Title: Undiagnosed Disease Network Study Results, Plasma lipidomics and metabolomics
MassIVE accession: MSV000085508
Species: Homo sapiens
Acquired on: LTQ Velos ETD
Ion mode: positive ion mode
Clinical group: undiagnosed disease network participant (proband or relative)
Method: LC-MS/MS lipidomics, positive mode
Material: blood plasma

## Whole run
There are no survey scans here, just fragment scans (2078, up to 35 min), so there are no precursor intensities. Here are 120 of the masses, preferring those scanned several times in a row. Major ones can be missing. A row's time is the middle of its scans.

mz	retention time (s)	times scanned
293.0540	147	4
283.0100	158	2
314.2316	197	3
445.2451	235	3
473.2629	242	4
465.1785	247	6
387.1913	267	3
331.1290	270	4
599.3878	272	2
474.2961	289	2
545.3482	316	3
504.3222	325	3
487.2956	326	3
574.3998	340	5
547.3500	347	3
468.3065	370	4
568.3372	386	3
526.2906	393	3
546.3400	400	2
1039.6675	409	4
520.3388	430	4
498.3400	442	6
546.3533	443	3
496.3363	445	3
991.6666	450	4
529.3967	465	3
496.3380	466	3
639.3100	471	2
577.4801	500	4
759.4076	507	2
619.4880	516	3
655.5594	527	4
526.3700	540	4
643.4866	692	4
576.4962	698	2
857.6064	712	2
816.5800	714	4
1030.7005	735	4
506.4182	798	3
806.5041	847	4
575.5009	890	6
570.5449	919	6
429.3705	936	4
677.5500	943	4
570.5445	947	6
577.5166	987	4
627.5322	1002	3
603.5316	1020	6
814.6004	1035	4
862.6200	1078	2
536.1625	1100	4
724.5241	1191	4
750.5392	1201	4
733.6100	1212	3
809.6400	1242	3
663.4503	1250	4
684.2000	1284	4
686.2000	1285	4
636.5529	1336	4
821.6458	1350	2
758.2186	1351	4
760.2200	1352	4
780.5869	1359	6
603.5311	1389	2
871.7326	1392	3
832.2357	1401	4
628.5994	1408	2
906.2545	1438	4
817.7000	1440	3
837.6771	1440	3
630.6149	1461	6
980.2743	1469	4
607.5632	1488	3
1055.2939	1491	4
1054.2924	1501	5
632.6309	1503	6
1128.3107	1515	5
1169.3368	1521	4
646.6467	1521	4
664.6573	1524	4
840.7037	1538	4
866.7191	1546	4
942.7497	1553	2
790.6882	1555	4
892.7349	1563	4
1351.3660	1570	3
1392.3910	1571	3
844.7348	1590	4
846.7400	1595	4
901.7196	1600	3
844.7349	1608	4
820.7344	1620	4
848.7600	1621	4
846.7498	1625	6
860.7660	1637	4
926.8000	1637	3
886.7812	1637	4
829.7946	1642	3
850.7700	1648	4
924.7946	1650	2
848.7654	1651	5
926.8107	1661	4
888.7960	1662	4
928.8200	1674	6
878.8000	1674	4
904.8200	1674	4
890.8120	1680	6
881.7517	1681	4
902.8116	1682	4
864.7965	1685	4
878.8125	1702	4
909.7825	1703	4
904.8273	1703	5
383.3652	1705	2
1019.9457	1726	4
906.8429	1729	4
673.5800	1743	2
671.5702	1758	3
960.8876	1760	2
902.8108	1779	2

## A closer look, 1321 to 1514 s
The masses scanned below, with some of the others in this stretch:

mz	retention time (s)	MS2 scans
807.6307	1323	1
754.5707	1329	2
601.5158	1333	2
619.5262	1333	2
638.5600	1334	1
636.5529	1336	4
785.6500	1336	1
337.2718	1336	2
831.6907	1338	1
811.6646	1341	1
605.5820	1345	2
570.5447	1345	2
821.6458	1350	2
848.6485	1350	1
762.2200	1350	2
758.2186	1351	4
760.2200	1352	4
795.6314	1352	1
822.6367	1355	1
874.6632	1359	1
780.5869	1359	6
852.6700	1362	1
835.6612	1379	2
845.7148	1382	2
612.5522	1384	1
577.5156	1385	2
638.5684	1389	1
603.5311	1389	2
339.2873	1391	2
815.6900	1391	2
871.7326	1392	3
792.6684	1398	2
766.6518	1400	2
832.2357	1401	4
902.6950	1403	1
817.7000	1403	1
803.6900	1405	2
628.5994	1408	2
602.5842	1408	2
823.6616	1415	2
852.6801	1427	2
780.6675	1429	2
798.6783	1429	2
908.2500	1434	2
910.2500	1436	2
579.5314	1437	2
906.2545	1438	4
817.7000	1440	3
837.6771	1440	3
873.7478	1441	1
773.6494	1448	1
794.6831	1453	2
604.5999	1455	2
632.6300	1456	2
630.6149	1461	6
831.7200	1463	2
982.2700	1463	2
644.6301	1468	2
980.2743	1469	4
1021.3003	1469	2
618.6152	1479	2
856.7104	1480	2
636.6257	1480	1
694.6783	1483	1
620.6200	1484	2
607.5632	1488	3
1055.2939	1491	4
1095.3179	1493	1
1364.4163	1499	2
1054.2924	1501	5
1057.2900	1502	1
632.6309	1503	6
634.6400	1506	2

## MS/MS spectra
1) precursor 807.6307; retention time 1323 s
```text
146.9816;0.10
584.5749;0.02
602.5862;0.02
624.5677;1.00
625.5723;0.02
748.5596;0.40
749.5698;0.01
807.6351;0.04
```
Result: A weak lead: SM 40:2;O2, C45H89N2O6P, [M+Na]+. Estimated probability 0.51.
Fragment ions:
m/z 146.9816 C2H5NaO4P+
m/z 748.5596 C42H80NNaO6P+
m/z 807.6351 precursor

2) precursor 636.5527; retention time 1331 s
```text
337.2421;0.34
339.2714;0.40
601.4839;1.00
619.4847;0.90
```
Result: The ion is C39H74NO5+. This scan alone may not settle the call. Much of the strong signal is not assigned to this ion.

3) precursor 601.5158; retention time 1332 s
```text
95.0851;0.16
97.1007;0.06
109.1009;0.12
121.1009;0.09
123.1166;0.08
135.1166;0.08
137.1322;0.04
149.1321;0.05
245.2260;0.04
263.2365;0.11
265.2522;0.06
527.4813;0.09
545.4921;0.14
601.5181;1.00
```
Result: Tentative composition C39H69O4+. Estimated probability 0.85.
Fragment ions:
m/z 95.0851 C7H11+
m/z 97.1007 C7H13+
m/z 109.1009 C8H13+
m/z 121.1009 C9H13+
m/z 123.1166 C9H15+
m/z 135.1166 C10H15+
m/z 137.1322 C10H17+
m/z 149.1321 C11H17+
m/z 245.2260 C18H29+
m/z 263.2365 C18H31O+
m/z 265.2522 C18H33O+
m/z 527.4813 C36H63O2+
m/z 545.4921 C36H65O3+
m/z 601.5181 precursor

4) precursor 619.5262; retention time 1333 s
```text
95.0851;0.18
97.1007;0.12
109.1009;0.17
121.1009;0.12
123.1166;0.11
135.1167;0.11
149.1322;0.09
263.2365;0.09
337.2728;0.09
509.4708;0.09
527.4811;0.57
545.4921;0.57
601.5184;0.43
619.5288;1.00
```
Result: Ion C39H71O5+, likely [M+H]+ of C39H70O5; structure open. Estimated probability 0.85.
Fragment ions:
m/z 95.0851 C7H11+
m/z 97.1007 C7H13+
m/z 109.1009 C8H13+
m/z 121.1009 C9H13+
m/z 123.1166 C9H15+
m/z 135.1167 C10H15+
m/z 149.1322 C11H17+
m/z 263.2365 C18H31O+
m/z 337.2728 C21H37O3+
m/z 509.4708 C36H61O+
m/z 527.4811 C36H63O2+
m/z 545.4921 C36H65O3+
m/z 601.5184 C39H69O4+
m/z 619.5288 precursor

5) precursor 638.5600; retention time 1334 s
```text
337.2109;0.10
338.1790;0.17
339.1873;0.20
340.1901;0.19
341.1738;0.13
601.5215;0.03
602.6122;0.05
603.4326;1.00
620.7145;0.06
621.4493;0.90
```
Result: Tentative composition C39H74NO5+. The selected precursor is its M+2 isotope peak.

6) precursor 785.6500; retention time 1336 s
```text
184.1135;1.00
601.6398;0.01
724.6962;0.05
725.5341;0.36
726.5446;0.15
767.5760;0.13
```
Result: Tentative composition C45H90N2O6P+.

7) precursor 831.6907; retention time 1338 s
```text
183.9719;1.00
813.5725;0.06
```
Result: Tentative composition C47H96N2O7P+. This scan alone may not settle the call. Much of the strong signal is not assigned to this ion.

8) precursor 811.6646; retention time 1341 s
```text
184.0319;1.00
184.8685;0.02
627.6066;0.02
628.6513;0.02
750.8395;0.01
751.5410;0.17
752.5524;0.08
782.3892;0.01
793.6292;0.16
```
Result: Tentative composition C47H92N2O6P+. This scan alone may not settle the call.

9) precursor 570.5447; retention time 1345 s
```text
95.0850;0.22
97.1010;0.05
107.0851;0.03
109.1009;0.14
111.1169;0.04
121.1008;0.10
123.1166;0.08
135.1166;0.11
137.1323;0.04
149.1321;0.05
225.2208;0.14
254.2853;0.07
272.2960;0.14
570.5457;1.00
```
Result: Low-mass fragments fit 149.1321 C11H17+, 137.1323 C10H17+, 135.1166 C10H15+, 123.1166 C9H15+, 121.1008 C9H13+, 111.1169 C8H15+, 109.1009 C8H13+, 107.0851 C8H11+, 97.1010 C7H13+, 95.0850 C7H11+. No formula scored well. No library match.

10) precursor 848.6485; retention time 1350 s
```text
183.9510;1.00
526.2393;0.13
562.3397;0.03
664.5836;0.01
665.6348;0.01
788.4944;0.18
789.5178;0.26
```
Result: Tentative composition C50H91NO7P+. This scan alone may not settle the call. Much of the strong signal is not assigned to this ion.

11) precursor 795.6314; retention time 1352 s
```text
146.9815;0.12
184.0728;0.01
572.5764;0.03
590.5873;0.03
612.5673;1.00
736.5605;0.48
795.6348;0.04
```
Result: Ion C44H89N2NaO6P+, likely [M+Na]+ of C44H89N2O6P; structure open. Estimated probability 0.94. Likely class: Sphingolipids.
Fragment ions:
m/z 146.9815 C2H5NaO4P+
m/z 736.5605 C41H80NNaO6P+
m/z 795.6348 precursor

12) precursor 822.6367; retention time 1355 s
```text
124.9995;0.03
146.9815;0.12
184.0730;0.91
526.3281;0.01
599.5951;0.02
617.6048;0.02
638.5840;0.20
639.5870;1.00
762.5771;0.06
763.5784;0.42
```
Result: A weak lead: PC O-40:5, C48H88NO7P, [M+H]+. Estimated probability 0.55.
Fragment ions:
m/z 184.0730 C5H15NO4P+
m/z 638.5840 C43H76NO2+
m/z 639.5870 C47H75+
m/z 762.5771 C45H81NO6P+

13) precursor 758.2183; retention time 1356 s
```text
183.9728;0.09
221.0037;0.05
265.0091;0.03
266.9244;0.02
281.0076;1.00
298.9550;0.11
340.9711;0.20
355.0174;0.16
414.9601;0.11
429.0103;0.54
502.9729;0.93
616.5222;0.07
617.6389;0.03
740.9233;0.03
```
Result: Likely siloxane background ion. This scan alone may not settle the call. Estimated probability 0.93.

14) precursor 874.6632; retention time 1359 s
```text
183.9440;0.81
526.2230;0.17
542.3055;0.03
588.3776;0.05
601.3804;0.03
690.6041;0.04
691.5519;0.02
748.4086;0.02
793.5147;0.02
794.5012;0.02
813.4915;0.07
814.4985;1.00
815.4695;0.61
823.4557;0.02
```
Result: The ion is C52H93NO7P+. This scan alone may not settle the call. Much of the strong signal is not assigned to this ion.

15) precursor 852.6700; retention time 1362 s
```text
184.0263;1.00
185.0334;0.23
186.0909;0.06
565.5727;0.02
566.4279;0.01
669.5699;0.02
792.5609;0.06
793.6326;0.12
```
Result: Tentative composition C50H93NO7P+. The selected precursor is its M+2 isotope peak.

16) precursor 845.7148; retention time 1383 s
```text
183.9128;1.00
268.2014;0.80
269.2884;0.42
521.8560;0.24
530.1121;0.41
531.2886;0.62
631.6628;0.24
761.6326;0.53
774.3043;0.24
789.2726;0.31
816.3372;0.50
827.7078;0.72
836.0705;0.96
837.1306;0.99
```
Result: Tentative composition C48H97N2O9+. Much of the strong signal is not assigned to this ion.

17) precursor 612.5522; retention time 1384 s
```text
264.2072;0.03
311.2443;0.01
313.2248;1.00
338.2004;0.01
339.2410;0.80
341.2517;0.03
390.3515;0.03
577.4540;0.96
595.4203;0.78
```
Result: Tentative composition C37H74NO5+. Much of the strong signal is not assigned to this ion.

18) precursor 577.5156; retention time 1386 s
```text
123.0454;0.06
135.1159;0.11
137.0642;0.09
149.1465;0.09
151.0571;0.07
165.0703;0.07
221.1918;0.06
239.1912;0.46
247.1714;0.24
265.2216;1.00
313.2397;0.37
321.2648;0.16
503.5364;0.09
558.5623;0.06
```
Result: Tentative composition C37H69O4+.

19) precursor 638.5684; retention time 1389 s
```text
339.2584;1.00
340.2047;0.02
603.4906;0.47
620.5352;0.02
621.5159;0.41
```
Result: The ion is C39H76NO5+. This scan alone may not settle the call.

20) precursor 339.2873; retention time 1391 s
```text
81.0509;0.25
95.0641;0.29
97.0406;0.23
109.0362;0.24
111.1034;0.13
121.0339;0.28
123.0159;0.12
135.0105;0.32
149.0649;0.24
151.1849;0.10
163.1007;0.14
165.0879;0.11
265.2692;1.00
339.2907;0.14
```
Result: The ion is C21H39O3+. This scan alone may not settle the call. Much of the strong signal is not assigned to this ion.

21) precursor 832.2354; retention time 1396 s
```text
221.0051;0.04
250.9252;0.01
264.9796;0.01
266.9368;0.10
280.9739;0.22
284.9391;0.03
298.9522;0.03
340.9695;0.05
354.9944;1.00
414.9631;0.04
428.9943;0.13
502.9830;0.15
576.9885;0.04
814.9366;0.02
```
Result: Likely siloxane background ion. This scan alone may not settle the call. Estimated probability 0.93.

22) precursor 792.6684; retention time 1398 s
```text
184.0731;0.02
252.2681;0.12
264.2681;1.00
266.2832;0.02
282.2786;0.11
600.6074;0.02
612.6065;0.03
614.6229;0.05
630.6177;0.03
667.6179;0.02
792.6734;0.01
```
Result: Likely the lipid HexCer 42:2;O2 (C48H91NO8, [M+H-H2O]+). Estimated probability 0.82.
Fragment ions:
m/z 252.2681 C17H34N+
m/z 264.2681 C18H34N+
m/z 282.2786 C18H36NO+
m/z 614.6229 C42H80NO+
m/z 792.6734 precursor

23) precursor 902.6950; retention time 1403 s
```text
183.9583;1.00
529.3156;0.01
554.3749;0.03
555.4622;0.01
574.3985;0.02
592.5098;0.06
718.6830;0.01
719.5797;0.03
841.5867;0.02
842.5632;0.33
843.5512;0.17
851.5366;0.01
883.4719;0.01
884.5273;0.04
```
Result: Tentative composition C54H97NO7P+. This scan alone may not settle the call. Much of the strong signal is not assigned to this ion.

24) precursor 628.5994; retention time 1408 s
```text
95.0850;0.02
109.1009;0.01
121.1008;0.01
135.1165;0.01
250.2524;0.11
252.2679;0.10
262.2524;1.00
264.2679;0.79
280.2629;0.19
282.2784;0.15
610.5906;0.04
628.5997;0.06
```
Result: Lipid: Cer 42:3;O2 (C42H79NO3, [M+H-H2O]+).
Fragment ions:
m/z 250.2524 C17H32N+
m/z 252.2679 C17H34N+
m/z 262.2524 C18H32N+
m/z 264.2679 C18H34N+
m/z 280.2629 C18H34NO+
m/z 282.2784 C18H36NO+
m/z 610.5906 C42H76NO+
m/z 628.5997 precursor

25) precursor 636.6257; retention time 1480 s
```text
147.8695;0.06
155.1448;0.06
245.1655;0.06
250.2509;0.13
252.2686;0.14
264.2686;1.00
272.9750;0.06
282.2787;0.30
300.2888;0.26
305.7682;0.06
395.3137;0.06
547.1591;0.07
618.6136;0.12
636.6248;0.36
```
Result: Lipid: Cer 18:1;O2/23:0 (C41H81NO3, [M+H]+).
Fragment ions:
m/z 252.2686 C17H34N+
m/z 264.2686 C18H34N+
m/z 282.2787 C18H36NO+
m/z 300.2888 C18H38NO2+
m/z 636.6248 precursor

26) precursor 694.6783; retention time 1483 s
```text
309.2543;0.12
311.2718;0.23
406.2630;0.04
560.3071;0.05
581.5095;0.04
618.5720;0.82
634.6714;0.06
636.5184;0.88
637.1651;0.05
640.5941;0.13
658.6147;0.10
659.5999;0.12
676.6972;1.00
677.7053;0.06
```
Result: Likely inorganic or metal-containing ion. Estimated probability 0.65.

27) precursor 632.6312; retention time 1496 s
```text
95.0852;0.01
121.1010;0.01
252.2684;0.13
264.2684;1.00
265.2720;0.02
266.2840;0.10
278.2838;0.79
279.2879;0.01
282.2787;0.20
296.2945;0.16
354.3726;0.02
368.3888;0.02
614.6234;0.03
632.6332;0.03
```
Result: Level 3: Cer 42:1;O2 | C42H83NO3 | [M+H-H2O]+.
Fragment ions:
m/z 252.2684 C17H34N+
m/z 264.2684 C18H34N+
m/z 266.2840 C18H36N+
m/z 278.2838 C19H36N+
m/z 282.2787 C18H36NO+
m/z 296.2945 C19H38NO+
m/z 632.6332 precursor

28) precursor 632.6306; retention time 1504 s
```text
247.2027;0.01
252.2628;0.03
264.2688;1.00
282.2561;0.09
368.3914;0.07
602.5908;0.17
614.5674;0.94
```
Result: Cer 18:1;O2/24:0, C42H83NO3, [M+H-H2O]+; ceramide by its class-specific fragments.
Fragment ions:
m/z 264.2688 C18H34N+

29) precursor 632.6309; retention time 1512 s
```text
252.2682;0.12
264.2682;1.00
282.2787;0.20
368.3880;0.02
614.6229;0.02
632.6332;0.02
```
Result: Fragments are those of a ceramide. Mass fits Cer 18:1;O2/24:0, C42H83NO3, as [M+H-H2O]+.
Fragment ions:
m/z 252.2682 C17H34N+
m/z 264.2682 C18H34N+
m/z 282.2787 C18H36NO+
m/z 632.6332 precursor

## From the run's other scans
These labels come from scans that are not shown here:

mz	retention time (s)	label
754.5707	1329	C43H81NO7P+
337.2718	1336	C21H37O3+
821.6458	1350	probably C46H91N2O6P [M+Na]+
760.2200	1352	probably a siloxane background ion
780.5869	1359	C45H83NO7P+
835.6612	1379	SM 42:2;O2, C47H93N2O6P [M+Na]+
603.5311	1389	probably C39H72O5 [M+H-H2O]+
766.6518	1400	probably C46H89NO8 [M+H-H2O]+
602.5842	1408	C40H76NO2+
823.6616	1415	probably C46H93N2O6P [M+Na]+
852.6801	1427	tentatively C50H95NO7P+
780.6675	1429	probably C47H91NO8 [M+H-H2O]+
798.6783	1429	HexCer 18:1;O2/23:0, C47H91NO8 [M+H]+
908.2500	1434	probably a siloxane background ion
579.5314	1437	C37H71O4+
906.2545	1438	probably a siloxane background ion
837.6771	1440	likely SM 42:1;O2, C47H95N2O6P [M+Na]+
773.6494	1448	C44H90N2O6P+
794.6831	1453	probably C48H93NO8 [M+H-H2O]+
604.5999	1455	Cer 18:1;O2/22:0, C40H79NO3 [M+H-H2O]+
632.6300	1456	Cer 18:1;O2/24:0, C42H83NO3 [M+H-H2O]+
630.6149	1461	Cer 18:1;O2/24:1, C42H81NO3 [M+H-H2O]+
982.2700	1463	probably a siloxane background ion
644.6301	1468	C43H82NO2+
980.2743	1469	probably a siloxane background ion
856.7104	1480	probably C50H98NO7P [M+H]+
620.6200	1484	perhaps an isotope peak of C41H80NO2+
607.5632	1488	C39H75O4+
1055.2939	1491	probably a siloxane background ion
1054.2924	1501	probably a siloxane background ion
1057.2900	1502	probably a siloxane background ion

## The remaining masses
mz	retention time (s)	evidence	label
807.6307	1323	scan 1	tentatively SM 40:2;O2, C45H89N2O6P [M+Na]+
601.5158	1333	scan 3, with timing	probably [M+H-H2O]+ of the molecule that gives 619.5262 (C39H70O5)
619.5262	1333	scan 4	probably C39H70O5 [M+H]+
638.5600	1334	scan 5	perhaps an isotope peak of C39H74NO5+
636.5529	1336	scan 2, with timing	probably [M+NH4]+ of the molecule that gives 619.5262 (C39H70O5)
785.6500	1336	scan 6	tentatively C45H90N2O6P+
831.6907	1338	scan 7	tentatively C47H96N2O7P+ (the spectrum may be mixed)
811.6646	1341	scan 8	tentatively C47H92N2O6P+
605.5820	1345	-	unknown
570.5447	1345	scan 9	unknown
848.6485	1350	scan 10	tentatively C50H91NO7P+ (the spectrum may be mixed)
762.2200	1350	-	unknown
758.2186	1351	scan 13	probably a siloxane background ion
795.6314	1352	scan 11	probably C44H89N2O6P [M+Na]+
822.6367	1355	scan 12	tentatively PC O-40:5, C48H88NO7P [M+H]+
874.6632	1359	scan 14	probably C52H93NO7P+ (the spectrum may be mixed)
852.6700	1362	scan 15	perhaps an isotope peak of C50H93NO7P+
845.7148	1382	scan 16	tentatively C48H97N2O9+ (the spectrum may be mixed)
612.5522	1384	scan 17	tentatively C37H74NO5+ (the spectrum may be mixed)
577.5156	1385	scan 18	tentatively C37H69O4+
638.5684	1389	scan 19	probably C39H76NO5+
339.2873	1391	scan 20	probably C21H39O3+ (the spectrum may be mixed)
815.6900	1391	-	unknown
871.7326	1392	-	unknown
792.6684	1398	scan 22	likely HexCer 42:2;O2, C48H91NO8 [M+H-H2O]+
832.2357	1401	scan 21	probably a siloxane background ion
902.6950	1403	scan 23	tentatively C54H97NO7P+ (the spectrum may be mixed)
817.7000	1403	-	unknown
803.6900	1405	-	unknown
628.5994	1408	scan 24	Cer 42:3;O2, C42H79NO3 [M+H-H2O]+
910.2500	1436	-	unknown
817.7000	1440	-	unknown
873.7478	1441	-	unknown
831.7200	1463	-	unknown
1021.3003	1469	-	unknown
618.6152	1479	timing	probably [M+H-H2O]+ of the molecule that gives 636.6257 (Cer 18:1;O2/23:0)
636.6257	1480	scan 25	Cer 18:1;O2/23:0, C41H81NO3 [M+H]+
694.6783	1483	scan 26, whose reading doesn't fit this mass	unknown
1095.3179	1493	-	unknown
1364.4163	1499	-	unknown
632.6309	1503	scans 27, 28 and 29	Cer 42:1;O2, C42H83NO3 [M+H-H2O]+
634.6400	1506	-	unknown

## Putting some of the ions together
- At 1333 s, 3 masses probably come from one molecule, C39H70O5: 619.5262 [M+H]+, 636.5529 [M+NH4]+ and 601.5158 [M+H-H2O]+.
- At 1480 s, 2 masses probably come from one molecule, Cer 18:1;O2/23:0 (C41H81NO3): 636.6257 [M+H]+ and 618.6152 [M+H-H2O]+.